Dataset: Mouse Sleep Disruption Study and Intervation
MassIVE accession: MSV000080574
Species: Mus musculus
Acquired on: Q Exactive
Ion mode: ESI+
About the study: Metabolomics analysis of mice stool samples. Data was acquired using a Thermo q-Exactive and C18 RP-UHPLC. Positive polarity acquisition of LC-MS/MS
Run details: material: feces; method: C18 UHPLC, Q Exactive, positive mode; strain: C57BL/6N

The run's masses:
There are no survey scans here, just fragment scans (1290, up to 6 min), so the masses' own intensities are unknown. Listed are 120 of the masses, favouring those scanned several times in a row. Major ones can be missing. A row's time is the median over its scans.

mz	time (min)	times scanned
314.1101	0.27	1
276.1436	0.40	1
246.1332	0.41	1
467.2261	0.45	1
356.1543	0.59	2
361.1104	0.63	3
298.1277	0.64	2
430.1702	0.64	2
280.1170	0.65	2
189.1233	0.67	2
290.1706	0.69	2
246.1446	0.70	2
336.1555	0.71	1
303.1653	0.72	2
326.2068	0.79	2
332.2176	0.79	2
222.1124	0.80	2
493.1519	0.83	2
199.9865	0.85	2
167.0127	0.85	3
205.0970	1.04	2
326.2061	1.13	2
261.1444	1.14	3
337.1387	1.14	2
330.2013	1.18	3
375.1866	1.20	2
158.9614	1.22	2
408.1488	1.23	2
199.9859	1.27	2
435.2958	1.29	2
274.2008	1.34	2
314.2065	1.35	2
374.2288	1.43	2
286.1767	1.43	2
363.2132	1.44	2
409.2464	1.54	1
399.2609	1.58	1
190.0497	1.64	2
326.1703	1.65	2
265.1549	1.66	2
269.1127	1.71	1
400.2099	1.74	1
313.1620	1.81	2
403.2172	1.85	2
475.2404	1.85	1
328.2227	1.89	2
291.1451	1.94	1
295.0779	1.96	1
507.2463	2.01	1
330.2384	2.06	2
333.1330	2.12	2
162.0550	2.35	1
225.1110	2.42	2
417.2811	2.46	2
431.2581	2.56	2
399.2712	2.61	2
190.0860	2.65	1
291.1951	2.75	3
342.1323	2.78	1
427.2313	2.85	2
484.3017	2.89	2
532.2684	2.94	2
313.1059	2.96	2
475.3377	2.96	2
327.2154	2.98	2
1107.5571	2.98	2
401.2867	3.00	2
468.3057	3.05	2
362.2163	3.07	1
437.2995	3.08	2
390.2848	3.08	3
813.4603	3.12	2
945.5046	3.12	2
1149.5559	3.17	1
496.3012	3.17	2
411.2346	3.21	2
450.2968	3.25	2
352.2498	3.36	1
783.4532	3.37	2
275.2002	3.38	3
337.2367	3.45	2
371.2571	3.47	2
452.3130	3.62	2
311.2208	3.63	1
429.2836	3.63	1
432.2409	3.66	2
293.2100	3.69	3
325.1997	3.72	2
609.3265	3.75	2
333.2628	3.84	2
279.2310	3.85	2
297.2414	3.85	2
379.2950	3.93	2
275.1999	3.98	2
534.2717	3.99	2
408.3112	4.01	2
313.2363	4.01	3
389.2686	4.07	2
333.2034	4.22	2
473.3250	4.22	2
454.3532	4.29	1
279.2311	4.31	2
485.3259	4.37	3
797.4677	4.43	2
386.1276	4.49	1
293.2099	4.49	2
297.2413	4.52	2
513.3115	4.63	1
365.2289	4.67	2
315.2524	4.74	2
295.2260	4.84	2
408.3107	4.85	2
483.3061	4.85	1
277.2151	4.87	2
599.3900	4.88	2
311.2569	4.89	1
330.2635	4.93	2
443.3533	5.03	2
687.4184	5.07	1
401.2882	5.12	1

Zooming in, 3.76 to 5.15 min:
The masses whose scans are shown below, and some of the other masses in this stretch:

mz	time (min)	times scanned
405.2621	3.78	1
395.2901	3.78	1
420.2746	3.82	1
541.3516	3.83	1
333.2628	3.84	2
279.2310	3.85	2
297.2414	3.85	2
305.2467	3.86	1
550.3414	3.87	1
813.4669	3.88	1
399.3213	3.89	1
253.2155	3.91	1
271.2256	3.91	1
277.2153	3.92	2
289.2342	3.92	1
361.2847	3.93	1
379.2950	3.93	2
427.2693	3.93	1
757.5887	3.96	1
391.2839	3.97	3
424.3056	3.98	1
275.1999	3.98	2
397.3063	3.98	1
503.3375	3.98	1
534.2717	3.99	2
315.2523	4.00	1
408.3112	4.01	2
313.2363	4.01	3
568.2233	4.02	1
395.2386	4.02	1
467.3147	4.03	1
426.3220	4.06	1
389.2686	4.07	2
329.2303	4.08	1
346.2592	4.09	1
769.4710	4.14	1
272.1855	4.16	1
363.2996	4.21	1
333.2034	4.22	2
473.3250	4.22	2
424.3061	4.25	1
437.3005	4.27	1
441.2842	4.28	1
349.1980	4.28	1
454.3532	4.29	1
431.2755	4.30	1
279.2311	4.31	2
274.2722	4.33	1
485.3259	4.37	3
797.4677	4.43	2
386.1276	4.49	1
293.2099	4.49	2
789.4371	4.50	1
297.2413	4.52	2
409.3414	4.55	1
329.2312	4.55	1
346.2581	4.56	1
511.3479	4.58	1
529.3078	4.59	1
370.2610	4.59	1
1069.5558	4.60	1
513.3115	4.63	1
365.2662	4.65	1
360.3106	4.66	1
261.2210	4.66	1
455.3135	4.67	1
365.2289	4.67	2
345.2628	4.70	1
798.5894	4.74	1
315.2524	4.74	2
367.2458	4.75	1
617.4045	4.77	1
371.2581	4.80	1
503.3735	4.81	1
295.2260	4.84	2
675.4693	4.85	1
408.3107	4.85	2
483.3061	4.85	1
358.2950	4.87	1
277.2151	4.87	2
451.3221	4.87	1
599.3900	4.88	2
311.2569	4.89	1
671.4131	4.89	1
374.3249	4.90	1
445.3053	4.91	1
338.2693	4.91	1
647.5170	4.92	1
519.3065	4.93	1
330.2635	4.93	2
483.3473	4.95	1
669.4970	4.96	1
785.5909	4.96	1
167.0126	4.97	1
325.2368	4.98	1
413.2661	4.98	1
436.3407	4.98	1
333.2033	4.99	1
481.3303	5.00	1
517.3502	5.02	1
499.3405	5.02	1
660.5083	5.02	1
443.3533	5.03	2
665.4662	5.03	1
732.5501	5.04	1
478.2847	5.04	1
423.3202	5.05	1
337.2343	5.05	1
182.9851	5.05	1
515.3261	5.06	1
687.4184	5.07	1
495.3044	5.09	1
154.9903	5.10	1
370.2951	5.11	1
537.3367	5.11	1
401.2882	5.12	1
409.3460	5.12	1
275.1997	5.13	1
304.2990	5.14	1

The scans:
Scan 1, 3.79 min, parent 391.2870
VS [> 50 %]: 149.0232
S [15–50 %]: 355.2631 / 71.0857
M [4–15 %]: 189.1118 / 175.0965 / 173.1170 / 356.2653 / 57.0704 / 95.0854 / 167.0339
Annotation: Low-mass fragments fit 95.0854 C7H11+, 71.0857 C5H11+, 57.0704 C4H9+. No confident formula. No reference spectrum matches.

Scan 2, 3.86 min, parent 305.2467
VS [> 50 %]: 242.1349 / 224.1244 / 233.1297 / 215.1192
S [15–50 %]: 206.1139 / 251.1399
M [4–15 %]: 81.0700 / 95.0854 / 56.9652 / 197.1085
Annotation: Ion C20H33O2+, likely [M+H]+ of C20H32O2; structure open. Much of the strong signal is not assigned to this ion.

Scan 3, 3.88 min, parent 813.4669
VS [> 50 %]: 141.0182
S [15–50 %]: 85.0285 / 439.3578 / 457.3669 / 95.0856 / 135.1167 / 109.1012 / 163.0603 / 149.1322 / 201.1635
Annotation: Best ion formula, uncertain: C42H69O15+.
Peak formulas, by exact mass: 85.0285 C4H5O2+; 95.0856 C7H11+; 109.1012 C8H13+; 135.1167 C10H15+; 141.0182 C6H5O4+; 149.1322 C11H17+; 163.0603 C6H11O5+; 201.1635 C15H21+; 439.3578 C30H47O2+; 457.3669 C30H49O3+

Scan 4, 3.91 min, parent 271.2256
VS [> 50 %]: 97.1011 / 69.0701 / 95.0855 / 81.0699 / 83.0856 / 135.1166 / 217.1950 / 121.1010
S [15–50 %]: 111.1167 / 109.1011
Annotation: Ion formula C16H31O3+; adduct and structure open.
Peak formulas, by exact mass: 69.0701 C5H9+; 81.0699 C6H9+; 83.0856 C6H11+; 95.0855 C7H11+; 97.1011 C7H13+; 109.1011 C8H13+; 111.1167 C8H15+; 121.1010 C9H13+; 135.1166 C10H15+; 217.1950 C16H25+ (loss of 3 H2O)

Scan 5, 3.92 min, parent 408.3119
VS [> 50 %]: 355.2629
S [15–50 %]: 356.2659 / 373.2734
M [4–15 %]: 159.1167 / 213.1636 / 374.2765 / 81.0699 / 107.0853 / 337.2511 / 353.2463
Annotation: [M+NH4]+ of C24H38O4; a weak lead is 7alpha-hydroxy-3-oxo-5beta-cholan-24-oate, CC(CCC(=O)O)C1CCC2C3C(O)CC4CC(=O)CCC4(C)C3CCC12C or something close to it.
Peak formulas, by exact mass: 81.0699 C6H9+; 107.0853 C8H11+; 159.1167 C12H15+; 213.1636 C16H21+; 337.2511 C24H33O+; 355.2629 C24H35O2+ (loss of 2 H2O + NH3); 373.2734 C24H37O3+ (loss of H2O + NH3)

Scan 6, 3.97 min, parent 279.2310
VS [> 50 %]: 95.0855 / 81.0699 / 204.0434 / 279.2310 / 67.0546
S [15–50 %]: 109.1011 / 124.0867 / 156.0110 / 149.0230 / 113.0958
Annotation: Best ion formula, uncertain: C18H31O2+.
Peak formulas, by exact mass: 67.0546 C5H7+; 81.0699 C6H9+; 95.0855 C7H11+; 109.1011 C8H13+; 113.0958 C7H13O+; 279.2310 precursor

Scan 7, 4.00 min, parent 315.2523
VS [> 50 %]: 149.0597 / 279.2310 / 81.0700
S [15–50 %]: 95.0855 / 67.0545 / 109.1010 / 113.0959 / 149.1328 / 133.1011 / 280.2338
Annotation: Ion C18H35O4+, likely [M+H]+ of C18H34O4; structure open.
Peak formulas, by exact mass: 67.0545 C5H7+; 81.0700 C6H9+; 95.0855 C7H11+; 109.1010 C8H13+; 113.0959 C7H13O+; 133.1011 C10H13+; 149.1328 C11H17+; 279.2310 C18H31O2+ (loss of 2 H2O)

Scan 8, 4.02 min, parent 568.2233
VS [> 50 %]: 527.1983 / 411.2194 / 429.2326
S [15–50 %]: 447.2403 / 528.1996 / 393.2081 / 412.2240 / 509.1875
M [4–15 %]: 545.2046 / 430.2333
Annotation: No confident formula. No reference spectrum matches.

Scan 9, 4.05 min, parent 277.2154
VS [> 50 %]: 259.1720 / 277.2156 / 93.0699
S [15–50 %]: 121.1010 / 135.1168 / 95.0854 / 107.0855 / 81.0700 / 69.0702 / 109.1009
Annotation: Ion formula C18H29O2+; adduct and structure open.
Peak formulas, by exact mass: 69.0702 C5H9+; 81.0700 C6H9+; 93.0699 C7H9+; 95.0854 C7H11+; 107.0855 C8H11+; 109.1009 C8H13+; 121.1010 C9H13+; 135.1168 C10H15+; 277.2156 precursor

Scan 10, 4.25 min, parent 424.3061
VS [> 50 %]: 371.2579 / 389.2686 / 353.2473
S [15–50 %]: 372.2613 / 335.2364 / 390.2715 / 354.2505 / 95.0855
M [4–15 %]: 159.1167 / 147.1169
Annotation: Likely CC(CCC(=O)O)C1CCC2C3C(=O)C(O)C4CC(O)CCC4(C)C3CCC12C or a close isomer (C24H38O5, [M+NH4]+). Class: Steroids and steroid derivatives.
Structure candidates for C24H38O5 [M+NH4]+, most likely first: CC(CCC(=O)O)C1CCC2C3C(=O)C(O)C4CC(O)CCC4(C)C3CCC12C, p=0.14; none of these, p=0.86
Peak formulas, by exact mass: 95.0855 C7H11+; 147.1169 C11H15+; 159.1167 C12H15+; 335.2364 C24H31O+; 353.2473 C24H33O2+; 371.2579 C24H35O3+ (loss of 2 H2O + NH3); 389.2686 C24H37O4+ (loss of H2O + NH3)

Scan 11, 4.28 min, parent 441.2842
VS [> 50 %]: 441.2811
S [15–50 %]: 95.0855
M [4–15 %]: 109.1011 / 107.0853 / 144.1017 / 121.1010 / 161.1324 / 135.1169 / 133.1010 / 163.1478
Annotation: Best ion formula, uncertain: C24H41O7+. This ion alone may not settle the call.
Peak formulas, by exact mass: 95.0855 C7H11+; 107.0853 C8H11+; 109.1011 C8H13+; 121.1010 C9H13+; 133.1010 C10H13+; 135.1169 C10H15+; 161.1324 C12H17+; 163.1478 C12H19+; 441.2811 precursor

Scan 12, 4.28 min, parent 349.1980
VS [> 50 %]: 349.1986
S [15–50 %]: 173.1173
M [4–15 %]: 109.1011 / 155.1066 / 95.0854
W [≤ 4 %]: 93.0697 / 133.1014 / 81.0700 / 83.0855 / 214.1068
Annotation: Ion C18H30NaO5+, likely [M+Na]+ of C18H30O5; structure open. This scan alone may not settle the call.
Peak formulas, by exact mass: 81.0700 C6H9+; 83.0855 C6H11+; 93.0697 C7H9+; 95.0854 C7H11+; 109.1011 C8H13+; 133.1014 C10H13+; 155.1066 C9H15O2+; 173.1173 C9H17O3+; 349.1986 precursor

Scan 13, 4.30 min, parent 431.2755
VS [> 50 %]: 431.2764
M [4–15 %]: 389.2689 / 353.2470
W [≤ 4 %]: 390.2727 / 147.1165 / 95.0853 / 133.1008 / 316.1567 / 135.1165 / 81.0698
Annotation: [M+Na]+ of C24H40O5; a weak lead is Muricholic acid, CC(CCC(=O)O)C1CCC2C3C(O)C(O)C4CC(O)CCC4(C)C3CCC12C or something close to it.
Structure candidates for C24H40O5 [M+Na]+, most likely first: Muricholic acid, CC(CCC(=O)O)C1CCC2C3C(O)C(O)C4CC(O)CCC4(C)C3CCC12C, p=0.34; none of these, p=0.66
Peak formulas, by exact mass: 81.0698 C6H9+; 95.0853 C7H11+; 133.1008 C10H13+; 135.1165 C10H15+; 147.1165 C11H15+; 389.2689 C24H37O4+; 431.2764 precursor

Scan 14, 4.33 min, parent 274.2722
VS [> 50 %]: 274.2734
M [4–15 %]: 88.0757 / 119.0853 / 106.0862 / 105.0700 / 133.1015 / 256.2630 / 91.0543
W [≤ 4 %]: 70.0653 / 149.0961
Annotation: Best ion formula, uncertain: C16H36NO2+.
Peak formulas, by exact mass: 70.0653 C4H8N+; 88.0757 C4H10NO+; 106.0862 C4H12NO2+; 256.2630 C16H34NO+ (loss of H2O); 274.2734 precursor

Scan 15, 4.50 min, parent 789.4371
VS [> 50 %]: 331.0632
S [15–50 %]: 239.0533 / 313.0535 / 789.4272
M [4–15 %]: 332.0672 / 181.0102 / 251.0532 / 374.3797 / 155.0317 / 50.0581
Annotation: Ion C41H66NaO13+, likely [M+Na]+ of C41H66O13; structure open.
Peak formulas, by exact mass: 155.0317 C5H8NaO4+; 181.0102 C6H6NaO5+; 331.0632 C11H16NaO10+

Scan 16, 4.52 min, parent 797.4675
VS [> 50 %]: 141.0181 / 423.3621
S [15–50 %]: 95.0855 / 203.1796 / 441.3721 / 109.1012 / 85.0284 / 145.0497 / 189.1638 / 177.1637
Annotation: [M+H]+ of C42H68O14; a weak lead is Soyasaponin III, CC1(C)CC(O)C2(C)CCC3(C)C(=CCC4C5(C)CCC(OC6OC(C(=O)O)C(O)C(O)C6OC6OC(CO)C(O)C(O)C6O)C(C)(CO)C5CCC43C)C2C1 or something close to it.
Structure candidates for C42H68O14 [M+H]+, most likely first: Soyasaponin III, CC1(C)CC(O)C2(C)CCC3(C)C(=CCC4C5(C)CCC(OC6OC(C(=O)O)C(O)C(O)C6OC6OC(CO)C(O)C(O)C6O)C(C)(CO)C5CCC43C)C2C1, p=0.29; none of these, p=0.71
Peak formulas, by exact mass: 85.0284 C4H5O2+; 95.0855 C7H11+; 109.1012 C8H13+; 141.0181 C6H5O4+; 145.0497 C6H9O4+; 177.1637 C13H21+; 189.1638 C14H21+; 203.1796 C15H23+; 423.3621 C30H47O+; 441.3721 C30H49O2+

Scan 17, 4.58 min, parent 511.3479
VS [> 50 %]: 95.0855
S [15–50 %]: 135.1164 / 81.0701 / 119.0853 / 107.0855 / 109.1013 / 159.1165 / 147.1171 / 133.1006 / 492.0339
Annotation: Low-mass fragments fit 159.1165 C12H15+, 147.1171 C11H15+, 135.1164 C10H15+, 133.1006 C10H13+, 119.0853 C9H11+, 109.1013 C8H13+, 107.0855 C8H11+, 95.0855 C7H11+, 81.0701 C6H9+. Formula candidates: C25H51O10+ 0.31. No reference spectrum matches.

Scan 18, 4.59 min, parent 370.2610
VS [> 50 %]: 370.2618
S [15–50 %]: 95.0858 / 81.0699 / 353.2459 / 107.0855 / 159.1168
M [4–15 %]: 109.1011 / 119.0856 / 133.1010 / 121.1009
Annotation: Low-mass fragments fit 159.1168 C12H15+, 133.1010 C10H13+, 121.1009 C9H13+, 119.0856 C9H11+, 109.1011 C8H13+, 107.0855 C8H11+, 95.0858 C7H11+, 81.0699 C6H9+. No confident formula. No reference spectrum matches.

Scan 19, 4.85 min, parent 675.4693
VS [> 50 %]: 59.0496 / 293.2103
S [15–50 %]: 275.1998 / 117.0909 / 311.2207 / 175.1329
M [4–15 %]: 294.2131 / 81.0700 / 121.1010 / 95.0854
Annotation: Low-mass fragments fit 121.1010 C9H13+, 95.0854 C7H11+, 81.0700 C6H9+, 59.0496 C3H7O+. No confident formula. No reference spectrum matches.

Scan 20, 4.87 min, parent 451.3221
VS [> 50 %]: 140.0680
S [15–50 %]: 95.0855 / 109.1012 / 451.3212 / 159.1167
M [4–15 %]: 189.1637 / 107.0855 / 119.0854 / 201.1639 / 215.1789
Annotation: Ion formula C30H43O3+; adduct and structure open.

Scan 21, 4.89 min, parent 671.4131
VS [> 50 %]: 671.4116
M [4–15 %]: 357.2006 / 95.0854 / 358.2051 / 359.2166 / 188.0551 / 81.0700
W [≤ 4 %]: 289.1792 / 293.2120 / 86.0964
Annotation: Low-mass fragments fit 95.0854 C7H11+, 86.0964 C5H12N+, 81.0700 C6H9+. Commonly read as 86.0964 (leucine or isoleucine immonium), though other structures fit. No confident formula. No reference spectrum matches.

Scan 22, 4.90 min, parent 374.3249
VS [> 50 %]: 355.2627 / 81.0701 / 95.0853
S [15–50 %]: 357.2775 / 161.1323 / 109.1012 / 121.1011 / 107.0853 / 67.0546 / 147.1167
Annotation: Low-mass fragments fit 161.1323 C12H17+, 147.1167 C11H15+, 121.1011 C9H13+, 109.1012 C8H13+, 107.0853 C8H11+, 95.0853 C7H11+, 81.0701 C6H9+, 67.0546 C5H7+. No confident formula. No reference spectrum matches.

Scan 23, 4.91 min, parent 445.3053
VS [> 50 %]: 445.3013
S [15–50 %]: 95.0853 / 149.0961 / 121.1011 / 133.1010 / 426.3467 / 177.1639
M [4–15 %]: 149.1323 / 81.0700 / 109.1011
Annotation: Low-mass fragments fit 149.1323 C11H17+, 133.1010 C10H13+, 121.1011 C9H13+, 109.1011 C8H13+, 95.0853 C7H11+, 81.0700 C6H9+. Formula candidates: C26H41N2O4+ 0.19. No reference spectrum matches.

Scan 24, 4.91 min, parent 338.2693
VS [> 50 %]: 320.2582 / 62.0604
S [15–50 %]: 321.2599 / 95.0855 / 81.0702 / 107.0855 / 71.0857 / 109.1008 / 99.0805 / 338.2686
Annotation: Tentatively the lipid NAE 18:3;O (C20H35NO3, [M+H]+).
Peak formulas, by exact mass: 62.0604 C2H8NO+; 71.0857 C5H11+; 81.0702 C6H9+; 95.0855 C7H11+; 99.0805 C6H11O+; 107.0855 C8H11+; 109.1008 C8H13+; 320.2582 C20H34NO2+ (loss of H2O); 338.2686 precursor

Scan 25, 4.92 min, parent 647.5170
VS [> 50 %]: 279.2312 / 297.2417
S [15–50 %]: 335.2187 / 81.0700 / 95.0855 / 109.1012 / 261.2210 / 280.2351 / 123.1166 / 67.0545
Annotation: Low-mass fragments fit 123.1166 C9H15+, 109.1012 C8H13+, 95.0855 C7H11+, 81.0700 C6H9+, 67.0545 C5H7+. No confident formula. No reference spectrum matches.

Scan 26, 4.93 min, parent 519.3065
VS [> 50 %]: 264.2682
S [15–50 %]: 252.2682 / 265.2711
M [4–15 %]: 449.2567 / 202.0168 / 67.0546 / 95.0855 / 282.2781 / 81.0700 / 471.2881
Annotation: Best ion formula, uncertain: C31H44NaO5+. This ion alone may not settle the call. Much of the strong signal is not assigned to this ion.

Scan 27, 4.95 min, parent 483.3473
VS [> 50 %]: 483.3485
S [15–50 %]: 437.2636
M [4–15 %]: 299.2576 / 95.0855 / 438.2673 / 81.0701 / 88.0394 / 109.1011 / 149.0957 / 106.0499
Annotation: Low-mass fragments fit 109.1011 C8H13+, 106.0499 C3H8NO3+, 95.0855 C7H11+, 88.0394 C3H6NO2+, 81.0701 C6H9+. No confident formula. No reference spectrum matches.

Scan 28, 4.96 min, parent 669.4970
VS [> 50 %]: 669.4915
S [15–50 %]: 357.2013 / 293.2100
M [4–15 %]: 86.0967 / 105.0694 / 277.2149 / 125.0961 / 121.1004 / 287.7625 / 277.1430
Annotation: Low-mass fragments fit 105.0694 C8H9+, 86.0967 C5H12N+. Commonly read as 86.0967 (leucine or isoleucine immonium), though other structures fit. No confident formula. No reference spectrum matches.

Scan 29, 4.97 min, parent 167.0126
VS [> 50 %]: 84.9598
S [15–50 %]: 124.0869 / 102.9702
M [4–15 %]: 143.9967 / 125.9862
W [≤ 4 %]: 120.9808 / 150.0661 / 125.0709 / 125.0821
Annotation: Reads as calcium adduct ion (CaC5H7N2O2+).

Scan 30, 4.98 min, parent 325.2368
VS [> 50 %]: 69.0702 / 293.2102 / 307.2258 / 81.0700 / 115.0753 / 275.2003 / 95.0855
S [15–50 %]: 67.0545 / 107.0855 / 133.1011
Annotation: Ion C19H33O4+, likely [M+H]+ of C19H32O4; structure open.
Peak formulas, by exact mass: 67.0545 C5H7+; 69.0702 C5H9+; 81.0700 C6H9+; 95.0855 C7H11+; 107.0855 C8H11+; 115.0753 C6H11O2+; 133.1011 C10H13+; 275.2003 C18H27O2+; 293.2102 C18H29O3+ (loss of CH4O); 307.2258 C19H31O3+ (loss of H2O)

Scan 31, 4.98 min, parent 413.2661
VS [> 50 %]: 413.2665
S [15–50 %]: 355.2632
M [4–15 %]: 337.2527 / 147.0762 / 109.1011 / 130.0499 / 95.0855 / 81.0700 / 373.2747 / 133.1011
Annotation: Ion C24H38NaO4+, likely [M+Na]+ of C24H38O4; structure open. Class: Steroids and steroid derivatives.
Structure candidates for C24H38O4 [M+Na]+, most likely first: Apocholic acid, CC(CCC(=O)O)C1CCC2=C3CCC4CC(O)CCC4(C)C3CC(O)C21C, p=0.21; 3a,7k-chenodeoxy-cholic-acid, CC(CCC(=O)O)C1CCC2C3C(=O)CC4CC(O)CCC4(C)C3CCC12C, p=0.19; 6beta-Hydroxy-3-oxo-5beta-cholan-24-oic Acid, CC(CCC(=O)O)C1CCC2C3CC(O)C4CC(=O)CCC4(C)C3CCC12C, p=0.06; 3beta-Hydroxy-11-oxo-5beta-cholan-24-oic Acid, CC(CCC(=O)O)C1CCC2C3CCC4CC(O)CCC4(C)C3C(=O)CC12C, p=0.06; none of these, p=0.48
Peak formulas, by exact mass: 81.0700 C6H9+; 95.0855 C7H11+; 109.1011 C8H13+; 133.1011 C10H13+; 337.2527 C24H33O+; 355.2632 C24H35O2+; 373.2747 C24H37O3+ (loss of HNaO); 413.2665 precursor

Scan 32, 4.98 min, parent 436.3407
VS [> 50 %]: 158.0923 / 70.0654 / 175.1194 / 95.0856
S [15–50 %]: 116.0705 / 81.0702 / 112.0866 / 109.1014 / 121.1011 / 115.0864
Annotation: Ion formula C26H46NO4+; adduct and structure open. This scan alone may not settle the call.
Peak formulas, by exact mass: 81.0702 C6H9+; 95.0856 C7H11+; 109.1014 C8H13+; 121.1011 C9H13+

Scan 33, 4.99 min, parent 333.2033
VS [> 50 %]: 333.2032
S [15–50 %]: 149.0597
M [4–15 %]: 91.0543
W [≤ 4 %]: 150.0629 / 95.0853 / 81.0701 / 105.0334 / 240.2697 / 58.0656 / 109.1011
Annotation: Best ion formula, uncertain: C20H29O4+. The call may need more than this one scan.
Peak formulas, by exact mass: 81.0701 C6H9+; 91.0543 C7H7+; 95.0853 C7H11+; 105.0334 C7H5O+; 109.1011 C8H13+; 149.0597 C9H9O2+; 333.2032 precursor

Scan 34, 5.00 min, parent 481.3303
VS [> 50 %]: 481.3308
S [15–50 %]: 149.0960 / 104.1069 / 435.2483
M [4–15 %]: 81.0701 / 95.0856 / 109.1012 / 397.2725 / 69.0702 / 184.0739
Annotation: Best ion formula, uncertain: C29H46NaO4+. This ion alone may not settle the call.
Peak formulas, by exact mass: 69.0702 C5H9+; 81.0701 C6H9+; 95.0856 C7H11+; 109.1012 C8H13+; 149.0960 C10H13O+; 481.3308 precursor

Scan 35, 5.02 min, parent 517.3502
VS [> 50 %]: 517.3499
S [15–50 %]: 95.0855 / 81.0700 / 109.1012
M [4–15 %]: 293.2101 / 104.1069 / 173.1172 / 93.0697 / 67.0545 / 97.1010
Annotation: Low-mass fragments fit 109.1012 C8H13+, 104.1069 C5H14NO+, 97.1010 C7H13+, 95.0855 C7H11+, 93.0697 C7H9+, 81.0700 C6H9+, 67.0545 C5H7+. Commonly read as 104.1069 (choline), though other structures fit. No confident formula. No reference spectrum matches.

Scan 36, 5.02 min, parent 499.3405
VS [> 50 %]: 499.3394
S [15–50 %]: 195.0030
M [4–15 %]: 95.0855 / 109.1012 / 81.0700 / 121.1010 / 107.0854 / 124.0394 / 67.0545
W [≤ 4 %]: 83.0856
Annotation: Best ion formula, uncertain: C31H47O5+. This scan alone may not settle the call.
Peak formulas, by exact mass: 67.0545 C5H7+; 81.0700 C6H9+; 83.0856 C6H11+; 95.0855 C7H11+; 107.0854 C8H11+; 109.1012 C8H13+; 121.1010 C9H13+; 499.3394 precursor

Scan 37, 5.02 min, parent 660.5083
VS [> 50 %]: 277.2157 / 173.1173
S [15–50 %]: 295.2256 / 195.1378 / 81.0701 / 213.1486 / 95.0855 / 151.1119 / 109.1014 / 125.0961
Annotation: Best ion formula, uncertain: C36H70NO9+. This ion alone may not settle the call.
Peak formulas, by exact mass: 81.0701 C6H9+; 95.0855 C7H11+; 109.1014 C8H13+; 125.0961 C8H13O+; 151.1119 C10H15O+; 173.1173 C9H17O3+; 195.1378 C12H19O2+; 213.1486 C12H21O3+; 277.2157 C18H29O2+; 295.2256 C18H31O3+

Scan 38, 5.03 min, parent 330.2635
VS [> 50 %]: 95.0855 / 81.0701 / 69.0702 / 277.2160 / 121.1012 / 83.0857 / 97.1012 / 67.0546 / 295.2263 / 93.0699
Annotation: [M+NH4]+ of C18H32O4; a weak lead is CCCCCC1OC1CC1OC1CCCCCCCC(=O)O or something close to it.
Structure candidates for C18H32O4 [M+NH4]+, most likely first: CCCCCC1OC1CC1OC1CCCCCCCC(=O)O, p=0.41; none of these, p=0.59
Peak formulas, by exact mass: 67.0546 C5H7+; 69.0702 C5H9+; 81.0701 C6H9+; 83.0857 C6H11+; 93.0699 C7H9+; 95.0855 C7H11+; 97.1012 C7H13+; 121.1012 C9H13+; 277.2160 C18H29O2+ (loss of 2 H2O + NH3); 295.2263 C18H31O3+ (loss of H2O + NH3)

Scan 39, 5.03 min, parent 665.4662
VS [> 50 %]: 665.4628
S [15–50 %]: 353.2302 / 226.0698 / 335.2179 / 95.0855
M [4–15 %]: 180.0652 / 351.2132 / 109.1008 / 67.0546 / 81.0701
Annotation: Low-mass fragments fit 109.1008 C8H13+, 95.0855 C7H11+, 81.0701 C6H9+, 67.0546 C5H7+. No confident formula. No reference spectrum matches.

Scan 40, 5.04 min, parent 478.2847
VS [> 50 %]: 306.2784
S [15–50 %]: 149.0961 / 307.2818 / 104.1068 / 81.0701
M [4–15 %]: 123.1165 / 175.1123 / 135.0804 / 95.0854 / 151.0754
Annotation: Low-mass fragments fit 123.1165 C9H15+, 104.1068 C5H14NO+, 95.0854 C7H11+, 81.0701 C6H9+. Commonly read as 104.1068 (choline), though other structures fit. No confident formula. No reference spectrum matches.

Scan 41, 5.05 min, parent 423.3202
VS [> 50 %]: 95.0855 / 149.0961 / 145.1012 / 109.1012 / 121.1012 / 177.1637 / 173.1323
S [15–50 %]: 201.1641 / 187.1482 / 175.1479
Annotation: Best ion formula, uncertain: C24H43N2O4+. This scan alone may not settle the call.
Peak formulas, by exact mass: 95.0855 C7H11+; 109.1012 C8H13+; 121.1012 C9H13+; 145.1012 C11H13+; 149.0961 C10H13O+; 173.1323 C13H17+; 175.1479 C13H19+; 177.1637 C13H21+; 187.1482 C14H19+; 201.1641 C15H21+

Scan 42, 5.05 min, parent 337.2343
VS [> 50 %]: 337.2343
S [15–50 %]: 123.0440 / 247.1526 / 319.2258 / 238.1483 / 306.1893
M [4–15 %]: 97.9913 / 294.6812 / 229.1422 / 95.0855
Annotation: Low-mass fragments fit 95.0855 C7H11+. No confident formula. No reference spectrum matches.

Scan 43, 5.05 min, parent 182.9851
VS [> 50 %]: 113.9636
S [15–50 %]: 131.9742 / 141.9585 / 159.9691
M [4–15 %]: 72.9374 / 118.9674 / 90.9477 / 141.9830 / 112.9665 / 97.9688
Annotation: Likely inorganic or metal-containing ion.

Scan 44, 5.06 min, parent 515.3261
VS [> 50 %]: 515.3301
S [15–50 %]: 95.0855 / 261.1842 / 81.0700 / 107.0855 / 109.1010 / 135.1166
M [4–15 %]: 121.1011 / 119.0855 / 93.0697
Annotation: Low-mass fragments fit 135.1166 C10H15+, 121.1011 C9H13+, 119.0855 C9H11+, 109.1010 C8H13+, 107.0855 C8H11+, 95.0855 C7H11+, 93.0697 C7H9+, 81.0700 C6H9+. Formula candidates: C33H43N2O3+ 0.14. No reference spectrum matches.

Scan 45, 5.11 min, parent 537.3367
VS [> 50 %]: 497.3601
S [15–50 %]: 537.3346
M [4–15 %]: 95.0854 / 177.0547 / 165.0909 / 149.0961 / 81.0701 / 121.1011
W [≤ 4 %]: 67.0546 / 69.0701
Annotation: Best ion formula, uncertain: C28H50NaO8+. This scan alone may not settle the call. Much of the strong signal is not assigned to this ion.

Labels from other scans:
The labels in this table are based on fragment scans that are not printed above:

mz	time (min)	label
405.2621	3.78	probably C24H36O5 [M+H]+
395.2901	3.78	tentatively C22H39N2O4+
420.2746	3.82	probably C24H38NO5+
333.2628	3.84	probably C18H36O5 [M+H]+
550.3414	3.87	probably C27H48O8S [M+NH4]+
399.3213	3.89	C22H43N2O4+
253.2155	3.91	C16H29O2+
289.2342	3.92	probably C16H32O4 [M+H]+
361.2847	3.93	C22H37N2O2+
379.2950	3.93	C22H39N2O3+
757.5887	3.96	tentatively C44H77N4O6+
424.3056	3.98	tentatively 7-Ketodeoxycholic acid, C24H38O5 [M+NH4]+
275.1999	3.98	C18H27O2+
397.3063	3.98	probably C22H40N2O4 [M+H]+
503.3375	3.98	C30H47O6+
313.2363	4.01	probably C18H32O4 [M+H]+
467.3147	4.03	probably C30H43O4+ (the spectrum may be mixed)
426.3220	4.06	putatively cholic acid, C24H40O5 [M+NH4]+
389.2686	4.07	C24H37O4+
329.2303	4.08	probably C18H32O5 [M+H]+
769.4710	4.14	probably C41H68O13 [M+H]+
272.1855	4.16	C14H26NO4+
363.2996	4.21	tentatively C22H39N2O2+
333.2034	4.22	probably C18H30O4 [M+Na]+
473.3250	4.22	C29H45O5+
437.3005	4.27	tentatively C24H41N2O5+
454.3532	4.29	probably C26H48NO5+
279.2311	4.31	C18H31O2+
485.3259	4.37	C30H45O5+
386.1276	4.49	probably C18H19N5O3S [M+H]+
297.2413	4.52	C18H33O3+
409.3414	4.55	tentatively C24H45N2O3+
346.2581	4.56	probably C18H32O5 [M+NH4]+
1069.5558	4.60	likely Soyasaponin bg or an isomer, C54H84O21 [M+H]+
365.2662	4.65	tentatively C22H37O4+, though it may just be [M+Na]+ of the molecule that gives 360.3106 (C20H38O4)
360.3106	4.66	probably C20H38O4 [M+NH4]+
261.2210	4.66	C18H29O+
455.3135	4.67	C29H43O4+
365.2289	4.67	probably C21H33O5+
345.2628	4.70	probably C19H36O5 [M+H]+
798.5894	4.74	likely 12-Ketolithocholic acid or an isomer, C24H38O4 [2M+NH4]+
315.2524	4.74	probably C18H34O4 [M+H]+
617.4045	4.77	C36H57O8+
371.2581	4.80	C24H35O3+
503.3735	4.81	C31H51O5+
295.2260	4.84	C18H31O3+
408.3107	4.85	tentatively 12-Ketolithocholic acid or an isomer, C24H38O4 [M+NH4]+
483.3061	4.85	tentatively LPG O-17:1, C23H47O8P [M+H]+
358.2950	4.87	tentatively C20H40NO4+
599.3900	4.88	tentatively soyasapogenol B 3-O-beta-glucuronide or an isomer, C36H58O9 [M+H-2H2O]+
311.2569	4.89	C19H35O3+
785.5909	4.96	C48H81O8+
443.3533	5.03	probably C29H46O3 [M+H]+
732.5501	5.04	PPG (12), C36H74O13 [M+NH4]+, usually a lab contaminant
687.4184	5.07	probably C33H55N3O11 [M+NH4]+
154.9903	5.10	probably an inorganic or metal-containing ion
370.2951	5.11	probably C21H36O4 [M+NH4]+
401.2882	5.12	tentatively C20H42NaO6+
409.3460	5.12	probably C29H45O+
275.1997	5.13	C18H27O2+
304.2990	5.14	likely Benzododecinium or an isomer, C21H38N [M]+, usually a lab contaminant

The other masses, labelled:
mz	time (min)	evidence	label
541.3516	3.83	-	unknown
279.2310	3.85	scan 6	tentatively C18H31O2+
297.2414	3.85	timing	probably [M+H-2H2O]+ of the molecule that gives 333.2628 (C18H36O5)
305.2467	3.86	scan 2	probably C20H32O2 [M+H]+ (the spectrum may be mixed)
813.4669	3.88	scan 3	tentatively C42H69O15+
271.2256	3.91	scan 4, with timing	probably [M+H-H2O]+ of the molecule that gives 289.2342 (C16H32O4)
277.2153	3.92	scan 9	C18H29O2+
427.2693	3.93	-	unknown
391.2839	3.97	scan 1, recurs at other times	unknown (perhaps background, or a peak's tail)
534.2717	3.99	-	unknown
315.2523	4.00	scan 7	probably C18H34O4 [M+H]+
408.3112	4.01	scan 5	tentatively 7alpha-hydroxy-3-oxo-5beta-cholan-24-oate or an isomer, C24H38O4 [M+NH4]+
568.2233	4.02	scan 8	unknown
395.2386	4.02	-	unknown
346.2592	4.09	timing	probably [M+NH4]+ of the molecule that gives 329.2303 (C18H32O5)
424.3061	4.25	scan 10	likely CC(CCC(=O)O)C1CCC2C3C(=O)C(O)C4CC(O)CCC4(C)C3CCC12C or an isomer, C24H38O5 [M+NH4]+
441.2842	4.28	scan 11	tentatively C24H41O7+
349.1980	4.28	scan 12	probably C18H30O5 [M+Na]+
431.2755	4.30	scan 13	tentatively Muricholic acid or an isomer, C24H40O5 [M+Na]+
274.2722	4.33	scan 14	tentatively C16H36NO2+
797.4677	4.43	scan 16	tentatively Soyasaponin III or an isomer, C42H68O14 [M+H]+
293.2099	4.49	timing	probably [M+H-2H2O]+ of the molecule that gives 346.2581 (C18H32O5)
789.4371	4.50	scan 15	probably C41H66O13 [M+Na]+
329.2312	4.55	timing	probably [M+H]+ of the molecule that gives 346.2581 (C18H32O5)
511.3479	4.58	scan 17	unknown
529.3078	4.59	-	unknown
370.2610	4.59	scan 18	unknown
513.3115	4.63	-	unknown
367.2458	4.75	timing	probably [M+Na]+ of the molecule that gives 345.2628 (C19H36O5)
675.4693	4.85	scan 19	unknown
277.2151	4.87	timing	probably [M+H-2H2O]+ of the molecule that gives 330.2635 (tentatively CCCCCC1OC1CC1OC1CCCCCCCC(=O)O or an isomer)
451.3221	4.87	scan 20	probably C30H43O3+
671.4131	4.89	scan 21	unknown
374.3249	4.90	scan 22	unknown
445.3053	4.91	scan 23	unknown
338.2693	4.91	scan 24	tentatively NAE 18:3;O, C20H35NO3 [M+H]+
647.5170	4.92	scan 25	unknown
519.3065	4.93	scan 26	tentatively C31H44NaO5+ (the spectrum may be mixed)
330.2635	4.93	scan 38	tentatively CCCCCC1OC1CC1OC1CCCCCCCC(=O)O or an isomer, C18H32O4 [M+NH4]+
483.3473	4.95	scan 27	unknown
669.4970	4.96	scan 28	unknown
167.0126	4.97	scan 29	probably a calcium adduct ion
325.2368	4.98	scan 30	probably C19H32O4 [M+H]+
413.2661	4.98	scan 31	probably C24H38O4 [M+Na]+
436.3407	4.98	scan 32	probably C26H46NO4+
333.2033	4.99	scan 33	tentatively C20H29O4+
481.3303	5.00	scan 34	tentatively C29H46NaO4+
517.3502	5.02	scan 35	unknown
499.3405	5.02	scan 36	tentatively C31H47O5+
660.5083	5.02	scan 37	tentatively C36H70NO9+
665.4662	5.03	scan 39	unknown
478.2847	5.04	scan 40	unknown
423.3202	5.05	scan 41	tentatively C24H43N2O4+
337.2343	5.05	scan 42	unknown
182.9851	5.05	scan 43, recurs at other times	probably an inorganic or metal-containing ion (perhaps background, or a peak's tail)
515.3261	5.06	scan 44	unknown
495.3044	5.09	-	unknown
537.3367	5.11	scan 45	tentatively C28H50NaO8+ (the spectrum may be mixed)

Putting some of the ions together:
- At 3.84 min, 2 masses probably come from one molecule, C18H36O5: 333.2628 [M+H]+ and 297.2414 [M+H-2H2O]+.
- At 3.92 min, 2 masses probably come from one molecule, C16H32O4: 289.2342 [M+H]+ and 271.2256 [M+H-H2O]+.
- At 4.08 min, 2 masses probably come from one molecule, C18H32O5: 329.2303 [M+H]+ and 346.2592 [M+NH4]+.
- At 4.56 min, 3 masses probably come from one molecule, C18H32O5: 346.2581 [M+NH4]+, 329.2312 [M+H]+ and 293.2099 [M+H-2H2O]+.
- At 4.70 min, 2 masses probably come from one molecule, C19H36O5: 345.2628 [M+H]+ and 367.2458 [M+Na]+.
- At 4.93 min, 2 masses probably come from one molecule, tentatively CCCCCC1OC1CC1OC1CCCCCCCC(=O)O or an isomer (C18H32O4): 330.2635 [M+NH4]+ and 277.2151 [M+H-2H2O]+.